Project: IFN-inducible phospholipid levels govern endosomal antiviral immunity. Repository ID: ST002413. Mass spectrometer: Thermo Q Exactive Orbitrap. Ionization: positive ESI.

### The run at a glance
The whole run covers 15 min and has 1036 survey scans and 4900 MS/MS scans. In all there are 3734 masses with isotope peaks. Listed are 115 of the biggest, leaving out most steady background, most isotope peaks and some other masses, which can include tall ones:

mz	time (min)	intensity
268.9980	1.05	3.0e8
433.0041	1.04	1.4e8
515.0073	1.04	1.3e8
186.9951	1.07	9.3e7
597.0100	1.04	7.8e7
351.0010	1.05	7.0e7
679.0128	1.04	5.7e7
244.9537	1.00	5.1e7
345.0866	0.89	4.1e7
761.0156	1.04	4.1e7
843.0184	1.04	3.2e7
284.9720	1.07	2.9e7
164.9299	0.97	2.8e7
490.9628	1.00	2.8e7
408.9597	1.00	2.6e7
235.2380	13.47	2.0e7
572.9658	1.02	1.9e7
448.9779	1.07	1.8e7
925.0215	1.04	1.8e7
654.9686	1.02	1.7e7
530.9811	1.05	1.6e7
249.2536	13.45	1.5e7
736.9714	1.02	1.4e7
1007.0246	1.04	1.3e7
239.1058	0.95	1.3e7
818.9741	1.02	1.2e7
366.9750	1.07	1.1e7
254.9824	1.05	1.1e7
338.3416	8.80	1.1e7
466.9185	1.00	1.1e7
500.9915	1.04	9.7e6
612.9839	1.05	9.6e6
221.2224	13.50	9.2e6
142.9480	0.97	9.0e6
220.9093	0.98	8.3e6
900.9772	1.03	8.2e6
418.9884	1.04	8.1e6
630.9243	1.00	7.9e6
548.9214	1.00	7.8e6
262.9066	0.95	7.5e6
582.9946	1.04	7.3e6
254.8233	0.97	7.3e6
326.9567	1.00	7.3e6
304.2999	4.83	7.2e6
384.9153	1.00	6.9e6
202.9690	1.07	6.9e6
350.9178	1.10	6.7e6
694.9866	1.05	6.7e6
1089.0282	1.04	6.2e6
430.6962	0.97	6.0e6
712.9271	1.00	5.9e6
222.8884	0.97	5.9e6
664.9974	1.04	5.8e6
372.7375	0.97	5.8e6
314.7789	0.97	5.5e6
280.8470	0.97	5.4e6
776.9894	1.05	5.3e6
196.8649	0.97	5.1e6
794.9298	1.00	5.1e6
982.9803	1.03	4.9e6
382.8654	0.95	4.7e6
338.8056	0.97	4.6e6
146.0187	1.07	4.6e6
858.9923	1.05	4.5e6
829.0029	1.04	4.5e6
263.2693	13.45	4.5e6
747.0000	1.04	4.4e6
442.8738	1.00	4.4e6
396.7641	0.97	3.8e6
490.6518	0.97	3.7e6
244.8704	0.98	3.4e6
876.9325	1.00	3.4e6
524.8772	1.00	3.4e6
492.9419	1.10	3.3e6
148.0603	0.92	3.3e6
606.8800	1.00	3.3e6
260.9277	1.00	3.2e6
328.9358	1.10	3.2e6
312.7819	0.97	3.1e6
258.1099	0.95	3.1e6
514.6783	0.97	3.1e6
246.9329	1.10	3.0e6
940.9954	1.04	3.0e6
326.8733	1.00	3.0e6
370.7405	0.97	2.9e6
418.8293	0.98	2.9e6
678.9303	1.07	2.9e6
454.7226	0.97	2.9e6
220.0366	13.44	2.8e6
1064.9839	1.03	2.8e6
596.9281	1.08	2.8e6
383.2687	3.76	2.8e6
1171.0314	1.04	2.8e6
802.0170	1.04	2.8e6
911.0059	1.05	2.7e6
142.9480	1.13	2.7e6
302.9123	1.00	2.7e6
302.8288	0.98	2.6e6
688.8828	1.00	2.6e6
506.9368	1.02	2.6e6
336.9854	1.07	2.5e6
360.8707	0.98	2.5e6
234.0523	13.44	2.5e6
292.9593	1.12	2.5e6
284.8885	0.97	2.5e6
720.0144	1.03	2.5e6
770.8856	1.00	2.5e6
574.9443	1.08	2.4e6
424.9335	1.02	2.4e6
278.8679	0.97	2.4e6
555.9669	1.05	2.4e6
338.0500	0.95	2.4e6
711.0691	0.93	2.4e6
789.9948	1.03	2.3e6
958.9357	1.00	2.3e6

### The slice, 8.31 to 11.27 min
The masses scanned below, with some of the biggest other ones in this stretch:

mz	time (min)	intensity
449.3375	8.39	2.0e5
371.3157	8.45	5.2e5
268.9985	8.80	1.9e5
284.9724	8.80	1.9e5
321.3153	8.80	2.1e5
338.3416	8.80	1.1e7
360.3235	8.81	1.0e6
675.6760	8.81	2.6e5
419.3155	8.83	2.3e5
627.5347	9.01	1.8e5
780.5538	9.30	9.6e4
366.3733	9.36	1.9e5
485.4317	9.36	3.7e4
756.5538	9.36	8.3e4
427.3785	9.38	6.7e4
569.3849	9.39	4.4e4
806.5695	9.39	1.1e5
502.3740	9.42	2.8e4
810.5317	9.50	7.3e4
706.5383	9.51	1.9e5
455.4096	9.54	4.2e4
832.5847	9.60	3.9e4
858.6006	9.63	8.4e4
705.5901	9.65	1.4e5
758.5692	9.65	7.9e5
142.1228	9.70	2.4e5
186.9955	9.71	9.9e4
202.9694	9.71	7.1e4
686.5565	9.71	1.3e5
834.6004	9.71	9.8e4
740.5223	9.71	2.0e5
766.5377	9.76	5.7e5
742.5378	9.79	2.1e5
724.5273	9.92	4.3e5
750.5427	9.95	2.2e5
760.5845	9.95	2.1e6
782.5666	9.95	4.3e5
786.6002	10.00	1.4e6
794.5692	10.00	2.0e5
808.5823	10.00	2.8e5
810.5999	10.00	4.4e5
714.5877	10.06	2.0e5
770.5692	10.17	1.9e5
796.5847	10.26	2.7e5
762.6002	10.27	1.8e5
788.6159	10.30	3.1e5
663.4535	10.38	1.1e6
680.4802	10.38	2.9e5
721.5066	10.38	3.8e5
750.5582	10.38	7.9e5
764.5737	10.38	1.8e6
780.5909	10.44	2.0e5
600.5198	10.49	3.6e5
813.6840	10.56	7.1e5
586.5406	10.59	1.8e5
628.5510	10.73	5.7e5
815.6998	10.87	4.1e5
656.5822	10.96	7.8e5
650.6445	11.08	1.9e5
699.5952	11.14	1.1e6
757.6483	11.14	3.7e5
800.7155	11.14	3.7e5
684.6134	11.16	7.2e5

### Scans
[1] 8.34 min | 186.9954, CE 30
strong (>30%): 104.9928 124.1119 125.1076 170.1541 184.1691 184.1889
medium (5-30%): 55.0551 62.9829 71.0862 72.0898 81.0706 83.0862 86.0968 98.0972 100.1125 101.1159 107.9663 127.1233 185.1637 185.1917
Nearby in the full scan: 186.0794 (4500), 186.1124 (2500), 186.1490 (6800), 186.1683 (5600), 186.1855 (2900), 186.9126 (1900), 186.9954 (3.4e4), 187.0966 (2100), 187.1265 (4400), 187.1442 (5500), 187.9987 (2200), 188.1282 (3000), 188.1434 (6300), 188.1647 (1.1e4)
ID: No confident match or formula.

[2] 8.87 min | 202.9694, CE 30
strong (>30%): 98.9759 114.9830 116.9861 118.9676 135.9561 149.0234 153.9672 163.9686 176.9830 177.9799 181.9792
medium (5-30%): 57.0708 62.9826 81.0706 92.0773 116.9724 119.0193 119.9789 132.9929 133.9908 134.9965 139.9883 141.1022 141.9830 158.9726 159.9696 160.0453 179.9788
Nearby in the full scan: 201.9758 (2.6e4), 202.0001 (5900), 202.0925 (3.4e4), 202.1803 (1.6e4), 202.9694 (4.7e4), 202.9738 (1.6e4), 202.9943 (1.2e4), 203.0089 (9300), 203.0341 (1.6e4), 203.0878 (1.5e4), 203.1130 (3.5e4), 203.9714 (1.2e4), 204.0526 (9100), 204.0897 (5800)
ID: Likely inorganic or metal-containing ion. (p = 0.80) The spectrum may be mixed.

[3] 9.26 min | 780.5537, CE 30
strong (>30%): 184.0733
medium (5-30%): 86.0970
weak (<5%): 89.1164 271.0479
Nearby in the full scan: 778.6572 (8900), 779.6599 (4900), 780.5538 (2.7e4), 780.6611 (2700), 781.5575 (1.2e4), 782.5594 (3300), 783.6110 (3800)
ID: Fragment formulas: 184.0733 C5H15NO4P+, 86.0970 C5H12N+. The ion is C44H79NO8P+. (p = 0.99) Likely class: Glycerophospholipids.

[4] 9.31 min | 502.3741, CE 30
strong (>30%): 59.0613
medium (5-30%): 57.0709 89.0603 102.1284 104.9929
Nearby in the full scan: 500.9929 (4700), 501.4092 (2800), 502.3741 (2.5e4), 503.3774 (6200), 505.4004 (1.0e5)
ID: Ion formula probably C27H52NO7+. Much of the strong signal is not assigned to this ion.

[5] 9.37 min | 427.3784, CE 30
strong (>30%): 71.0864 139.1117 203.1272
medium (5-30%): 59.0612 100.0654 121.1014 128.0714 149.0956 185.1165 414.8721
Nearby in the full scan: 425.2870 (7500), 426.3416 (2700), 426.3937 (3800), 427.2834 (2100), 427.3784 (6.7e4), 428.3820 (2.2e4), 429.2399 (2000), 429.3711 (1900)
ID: Ion formula probably C26H51O4+. This scan alone may not settle the call.

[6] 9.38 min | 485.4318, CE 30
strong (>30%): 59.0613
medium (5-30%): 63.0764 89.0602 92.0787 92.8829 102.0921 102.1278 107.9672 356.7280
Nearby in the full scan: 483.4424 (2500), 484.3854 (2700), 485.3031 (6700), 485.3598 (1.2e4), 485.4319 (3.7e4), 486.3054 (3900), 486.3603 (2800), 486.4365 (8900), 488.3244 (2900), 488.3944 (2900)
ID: Small ions: 102.1278 C6H16N+, 102.0921 C5H12NO+, 89.0602 C4H9O2+.

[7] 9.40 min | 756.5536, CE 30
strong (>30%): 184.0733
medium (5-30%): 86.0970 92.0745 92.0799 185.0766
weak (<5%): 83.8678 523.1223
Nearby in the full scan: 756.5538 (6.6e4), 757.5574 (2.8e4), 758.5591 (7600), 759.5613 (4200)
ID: Peaks explained: 184.0733 C5H15NO4P+, 86.0970 C5H12N+. Fragments are those of a phosphatidylcholine. Mass fits PC 34:3, C42H78NO8P, as [M+H]+.

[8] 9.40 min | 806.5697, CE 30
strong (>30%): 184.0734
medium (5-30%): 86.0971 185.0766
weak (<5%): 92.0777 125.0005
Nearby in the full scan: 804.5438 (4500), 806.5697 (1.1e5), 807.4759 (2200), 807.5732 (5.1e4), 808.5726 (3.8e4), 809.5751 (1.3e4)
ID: Fragment formulas: 184.0734 C5H15NO4P+, 86.0971 C5H12N+. Lipid: PC 38:6 (C46H80NO8P, [M+H]+). Only the total of carbons and double bonds is known.

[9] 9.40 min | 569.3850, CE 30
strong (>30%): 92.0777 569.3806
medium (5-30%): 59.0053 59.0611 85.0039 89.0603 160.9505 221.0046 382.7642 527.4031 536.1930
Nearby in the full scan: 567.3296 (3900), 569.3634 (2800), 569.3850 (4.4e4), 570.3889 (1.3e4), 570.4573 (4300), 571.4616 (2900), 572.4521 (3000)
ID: Small ions: 89.0603 C4H9O2+, 59.0611 C2H7N2+. Often a marker: 89.0603 (polyethylene glycol unit); isomers are possible.

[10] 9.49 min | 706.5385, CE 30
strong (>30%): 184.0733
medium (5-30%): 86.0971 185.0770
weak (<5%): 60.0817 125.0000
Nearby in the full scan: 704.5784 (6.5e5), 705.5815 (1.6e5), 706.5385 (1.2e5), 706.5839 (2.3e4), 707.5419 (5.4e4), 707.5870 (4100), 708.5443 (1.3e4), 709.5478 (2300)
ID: Fragments: 184.0733 C5H15NO4P+, 125.0000 C2H6O4P+, 86.0971 C5H12N+. Fragments are those of a phosphatidylcholine. Mass fits PC 30:0, C38H76NO8P, as [M+H]+. Only the total of carbons and double bonds is known.

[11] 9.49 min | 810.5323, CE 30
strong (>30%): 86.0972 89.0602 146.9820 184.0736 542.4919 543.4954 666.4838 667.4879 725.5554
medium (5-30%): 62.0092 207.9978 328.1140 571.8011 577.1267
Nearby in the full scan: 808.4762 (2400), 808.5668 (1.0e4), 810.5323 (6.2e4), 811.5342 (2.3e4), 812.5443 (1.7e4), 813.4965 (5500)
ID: Small ions: 89.0602 C4H9O2+, 86.0972 C5H12N+. Often a marker: 89.0602 (polyethylene glycol unit); isomers are possible.

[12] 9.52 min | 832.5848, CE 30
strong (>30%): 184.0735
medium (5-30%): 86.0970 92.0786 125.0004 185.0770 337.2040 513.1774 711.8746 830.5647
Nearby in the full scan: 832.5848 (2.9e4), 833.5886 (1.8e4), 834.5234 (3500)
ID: Assigned product ions: 184.0735 C5H15NO4P+, 125.0004 C2H6O4P+, 86.0970 C5H12N+. [M+H]+ of PC 40:7, C48H82NO8P (rule-based lipid annotation).

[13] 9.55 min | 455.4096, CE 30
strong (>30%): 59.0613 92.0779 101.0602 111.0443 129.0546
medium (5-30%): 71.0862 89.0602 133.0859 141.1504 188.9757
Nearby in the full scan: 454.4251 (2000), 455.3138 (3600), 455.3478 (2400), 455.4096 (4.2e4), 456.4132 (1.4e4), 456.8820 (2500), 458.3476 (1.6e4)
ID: Assigned product ions: 129.0546 C6H9O3+, 111.0443 C6H7O2+, 101.0602 C5H9O2+. Likely formula C28H54O4 ([M+H]+, ion C28H55O4+). (p = 0.96)

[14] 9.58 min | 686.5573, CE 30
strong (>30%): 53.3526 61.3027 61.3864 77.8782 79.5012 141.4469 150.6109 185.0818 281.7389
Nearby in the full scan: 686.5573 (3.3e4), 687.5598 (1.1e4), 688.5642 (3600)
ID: Ion formula probably C39H76NO8+. Much of the strong signal is not assigned to this ion.

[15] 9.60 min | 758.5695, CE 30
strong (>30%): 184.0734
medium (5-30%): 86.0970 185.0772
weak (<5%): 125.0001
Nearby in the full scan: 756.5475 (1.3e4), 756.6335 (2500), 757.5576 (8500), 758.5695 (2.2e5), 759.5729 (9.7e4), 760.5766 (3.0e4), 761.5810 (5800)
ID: Fragments: 184.0734 C5H15NO4P+, 86.0970 C5H12N+. PC 34:2, C42H80NO8P, [M+H]+; phosphatidylcholine by its class-specific fragments. Only the total of carbons and double bonds is known.

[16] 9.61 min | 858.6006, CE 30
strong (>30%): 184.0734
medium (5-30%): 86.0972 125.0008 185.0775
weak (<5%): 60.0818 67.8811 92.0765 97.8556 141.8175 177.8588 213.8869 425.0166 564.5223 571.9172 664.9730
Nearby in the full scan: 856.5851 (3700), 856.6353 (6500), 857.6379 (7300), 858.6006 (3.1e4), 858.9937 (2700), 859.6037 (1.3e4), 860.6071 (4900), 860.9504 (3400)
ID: Assigned product ions: 184.0734 C5H15NO4P+, 86.0972 C5H12N+. Level 3: PC 42:8 | C50H84NO8P | [M+H]+.

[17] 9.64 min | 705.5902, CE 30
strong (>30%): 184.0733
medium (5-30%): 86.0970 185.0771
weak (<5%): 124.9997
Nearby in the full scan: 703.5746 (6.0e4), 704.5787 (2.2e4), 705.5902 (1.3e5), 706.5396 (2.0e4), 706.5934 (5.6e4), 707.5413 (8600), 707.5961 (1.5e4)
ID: Peaks explained: 184.0733 C5H15NO4P+, 86.0970 C5H12N+. SM 34:0;O2, C39H81N2O6P, [M+H]+; sphingomyelin by its class-specific fragments. Only the total of carbons and double bonds is known.

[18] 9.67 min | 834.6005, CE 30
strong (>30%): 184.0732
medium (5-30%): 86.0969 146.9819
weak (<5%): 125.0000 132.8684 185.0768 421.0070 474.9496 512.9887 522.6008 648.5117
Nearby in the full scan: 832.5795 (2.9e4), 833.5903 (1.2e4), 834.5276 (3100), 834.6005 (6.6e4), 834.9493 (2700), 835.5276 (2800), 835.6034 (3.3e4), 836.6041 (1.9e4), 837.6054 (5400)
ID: Peaks explained: 184.0732 C5H15NO4P+, 86.0969 C5H12N+. Lipid PC 40:6 (C48H84NO8P, [M+H]+); chains and positions are not fixed. (p = 0.96)

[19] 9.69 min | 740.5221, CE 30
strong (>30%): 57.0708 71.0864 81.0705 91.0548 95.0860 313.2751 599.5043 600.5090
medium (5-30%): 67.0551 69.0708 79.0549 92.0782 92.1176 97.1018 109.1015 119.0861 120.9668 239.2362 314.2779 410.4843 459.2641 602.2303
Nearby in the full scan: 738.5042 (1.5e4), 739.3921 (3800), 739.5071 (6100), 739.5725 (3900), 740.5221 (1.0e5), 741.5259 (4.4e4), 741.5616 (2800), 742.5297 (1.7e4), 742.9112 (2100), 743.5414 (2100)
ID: Fragment formulas: 599.5043 C39H67O4+, 313.2751 C19H37O3+. Lipid: PE 36:4 (C41H74NO8P, [M+H]+).

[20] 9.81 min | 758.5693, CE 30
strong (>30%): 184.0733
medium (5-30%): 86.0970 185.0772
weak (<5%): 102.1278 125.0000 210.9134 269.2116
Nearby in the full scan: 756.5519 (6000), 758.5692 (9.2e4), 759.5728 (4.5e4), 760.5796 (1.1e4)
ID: Assigned ions: 184.0733 C5H15NO4P+, 86.0970 C5H12N+. PC 34:2, C42H80NO8P, [M+H]+; phosphatidylcholine by its class-specific fragments.

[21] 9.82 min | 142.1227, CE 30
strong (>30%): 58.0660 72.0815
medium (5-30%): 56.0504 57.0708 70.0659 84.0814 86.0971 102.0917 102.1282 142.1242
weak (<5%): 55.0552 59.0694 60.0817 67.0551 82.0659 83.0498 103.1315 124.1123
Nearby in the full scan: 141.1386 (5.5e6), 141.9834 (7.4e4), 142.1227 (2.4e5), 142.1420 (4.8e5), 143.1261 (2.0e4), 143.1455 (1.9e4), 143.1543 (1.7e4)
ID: Peaks explained: 84.0814 C5H10N+, 72.0815 C4H10N+, 70.0659 C4H8N+, 58.0660 C3H8N+, 57.0708 C4H9+, 56.0504 C3H6N+. Likely formula C8H15NO ([M+H]+, ion C8H16NO+). (p = 0.80) The spectrum may be mixed.

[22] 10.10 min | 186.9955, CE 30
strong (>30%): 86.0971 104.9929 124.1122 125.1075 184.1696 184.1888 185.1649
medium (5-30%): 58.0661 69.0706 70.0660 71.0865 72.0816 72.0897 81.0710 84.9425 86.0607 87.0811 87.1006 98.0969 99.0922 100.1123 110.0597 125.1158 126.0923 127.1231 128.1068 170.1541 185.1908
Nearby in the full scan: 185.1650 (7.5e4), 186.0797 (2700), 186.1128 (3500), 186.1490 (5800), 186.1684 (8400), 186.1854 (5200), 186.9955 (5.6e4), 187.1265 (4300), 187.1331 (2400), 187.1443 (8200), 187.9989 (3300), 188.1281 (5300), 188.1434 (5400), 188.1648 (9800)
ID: Unknown.

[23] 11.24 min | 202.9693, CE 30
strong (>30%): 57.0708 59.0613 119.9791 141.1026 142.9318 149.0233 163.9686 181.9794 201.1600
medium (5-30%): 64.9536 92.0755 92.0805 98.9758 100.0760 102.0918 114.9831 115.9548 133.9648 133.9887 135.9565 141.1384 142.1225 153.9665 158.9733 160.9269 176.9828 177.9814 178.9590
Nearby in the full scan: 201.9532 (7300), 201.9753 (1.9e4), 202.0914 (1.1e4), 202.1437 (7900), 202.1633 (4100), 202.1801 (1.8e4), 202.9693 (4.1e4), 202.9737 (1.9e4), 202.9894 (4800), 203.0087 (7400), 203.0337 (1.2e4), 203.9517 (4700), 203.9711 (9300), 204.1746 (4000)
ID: No annotation. The spectrum may be mixed.

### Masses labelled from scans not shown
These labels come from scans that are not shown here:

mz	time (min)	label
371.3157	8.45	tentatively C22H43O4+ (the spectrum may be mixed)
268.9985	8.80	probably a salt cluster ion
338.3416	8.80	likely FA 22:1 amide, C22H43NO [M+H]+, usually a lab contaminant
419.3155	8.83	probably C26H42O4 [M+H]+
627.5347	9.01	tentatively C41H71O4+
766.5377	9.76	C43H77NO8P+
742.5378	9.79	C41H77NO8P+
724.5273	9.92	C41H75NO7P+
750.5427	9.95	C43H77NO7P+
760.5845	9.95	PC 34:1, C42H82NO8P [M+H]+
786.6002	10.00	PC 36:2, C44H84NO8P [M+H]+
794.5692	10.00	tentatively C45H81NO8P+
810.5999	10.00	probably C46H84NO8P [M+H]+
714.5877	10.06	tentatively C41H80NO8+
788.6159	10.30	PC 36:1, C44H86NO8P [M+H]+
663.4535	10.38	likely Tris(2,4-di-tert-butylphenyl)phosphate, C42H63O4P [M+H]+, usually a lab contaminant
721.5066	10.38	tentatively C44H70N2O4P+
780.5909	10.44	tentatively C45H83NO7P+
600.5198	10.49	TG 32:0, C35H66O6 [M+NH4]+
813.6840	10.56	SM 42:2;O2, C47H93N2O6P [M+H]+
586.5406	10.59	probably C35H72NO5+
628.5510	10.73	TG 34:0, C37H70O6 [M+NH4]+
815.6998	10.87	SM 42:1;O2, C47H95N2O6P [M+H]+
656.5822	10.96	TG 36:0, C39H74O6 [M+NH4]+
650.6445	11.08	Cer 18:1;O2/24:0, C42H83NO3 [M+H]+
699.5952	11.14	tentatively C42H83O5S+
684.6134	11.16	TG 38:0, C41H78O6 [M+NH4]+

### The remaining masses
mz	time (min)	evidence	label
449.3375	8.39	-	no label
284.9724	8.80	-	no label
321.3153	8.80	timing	probably [M+H-NH3]+ of the molecule that gives 338.3416 (likely FA 22:1 amide), usually a lab contaminant
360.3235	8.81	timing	probably [M+Na]+ of the molecule that gives 338.3416 (likely FA 22:1 amide), usually a lab contaminant
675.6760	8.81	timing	probably [2M+H]+ of the molecule that gives 338.3416 (likely FA 22:1 amide), usually a lab contaminant
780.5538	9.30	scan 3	C44H79NO8P+
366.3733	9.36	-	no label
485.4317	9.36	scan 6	no label
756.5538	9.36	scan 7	PC 34:3, C42H78NO8P [M+H]+
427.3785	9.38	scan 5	tentatively C26H51O4+
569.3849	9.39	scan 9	no label
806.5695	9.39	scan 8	PC 38:6, C46H80NO8P [M+H]+
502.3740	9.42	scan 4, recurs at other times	tentatively C27H52NO7+ (the spectrum may be mixed) (perhaps background, or a peak's tail)
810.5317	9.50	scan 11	no label
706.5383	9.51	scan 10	PC 30:0, C38H76NO8P [M+H]+
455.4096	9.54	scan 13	probably C28H54O4 [M+H]+
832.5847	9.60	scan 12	PC 40:7, C48H82NO8P [M+H]+
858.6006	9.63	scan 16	PC 42:8, C50H84NO8P [M+H]+
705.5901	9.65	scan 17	SM 34:0;O2, C39H81N2O6P [M+H]+
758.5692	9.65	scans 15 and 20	PC 34:2, C42H80NO8P [M+H]+
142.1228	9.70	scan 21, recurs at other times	probably C8H15NO [M+H]+ (the spectrum may be mixed) (perhaps background, or a peak's tail)
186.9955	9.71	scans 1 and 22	no label
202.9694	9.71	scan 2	probably an inorganic or metal-containing ion
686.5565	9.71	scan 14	tentatively C39H76NO8+ (the spectrum may be mixed)
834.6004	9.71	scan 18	PC 40:6, C48H84NO8P [M+H]+
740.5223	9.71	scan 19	PE 36:4, C41H74NO8P [M+H]+
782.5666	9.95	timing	probably [M+Na]+ of the molecule that gives 760.5845 (PC 34:1)
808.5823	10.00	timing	probably [M+Na]+ of the molecule that gives 786.6002 (PC 36:2)
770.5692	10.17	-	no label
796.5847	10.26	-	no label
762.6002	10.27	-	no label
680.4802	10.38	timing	probably [M+NH4]+ of the molecule that gives 663.4535 (likely Tris(2,4-di-tert-butylphenyl)phosphate), usually a lab contaminant
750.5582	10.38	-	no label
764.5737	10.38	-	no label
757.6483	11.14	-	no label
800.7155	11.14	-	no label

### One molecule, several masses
- At 8.80 min, 4 masses probably come from one molecule, likely FA 22:1 amide (C22H43NO), usually a lab contaminant: 338.3416 [M+H]+, 360.3235 [M+Na]+, 675.6760 [2M+H]+ and 321.3153 [M+H-NH3]+.
- At 9.95 min, 2 masses probably come from one molecule, PC 34:1 (C42H82NO8P): 760.5845 [M+H]+ and 782.5666 [M+Na]+.
- At 10.00 min, 2 masses probably come from one molecule, PC 36:2 (C44H84NO8P): 786.6002 [M+H]+ and 808.5823 [M+Na]+.
- At 10.38 min, 2 masses probably come from one molecule, likely Tris(2,4-di-tert-butylphenyl)phosphate (C42H63O4P), usually a lab contaminant: 663.4535 [M+H]+ and 680.4802 [M+NH4]+.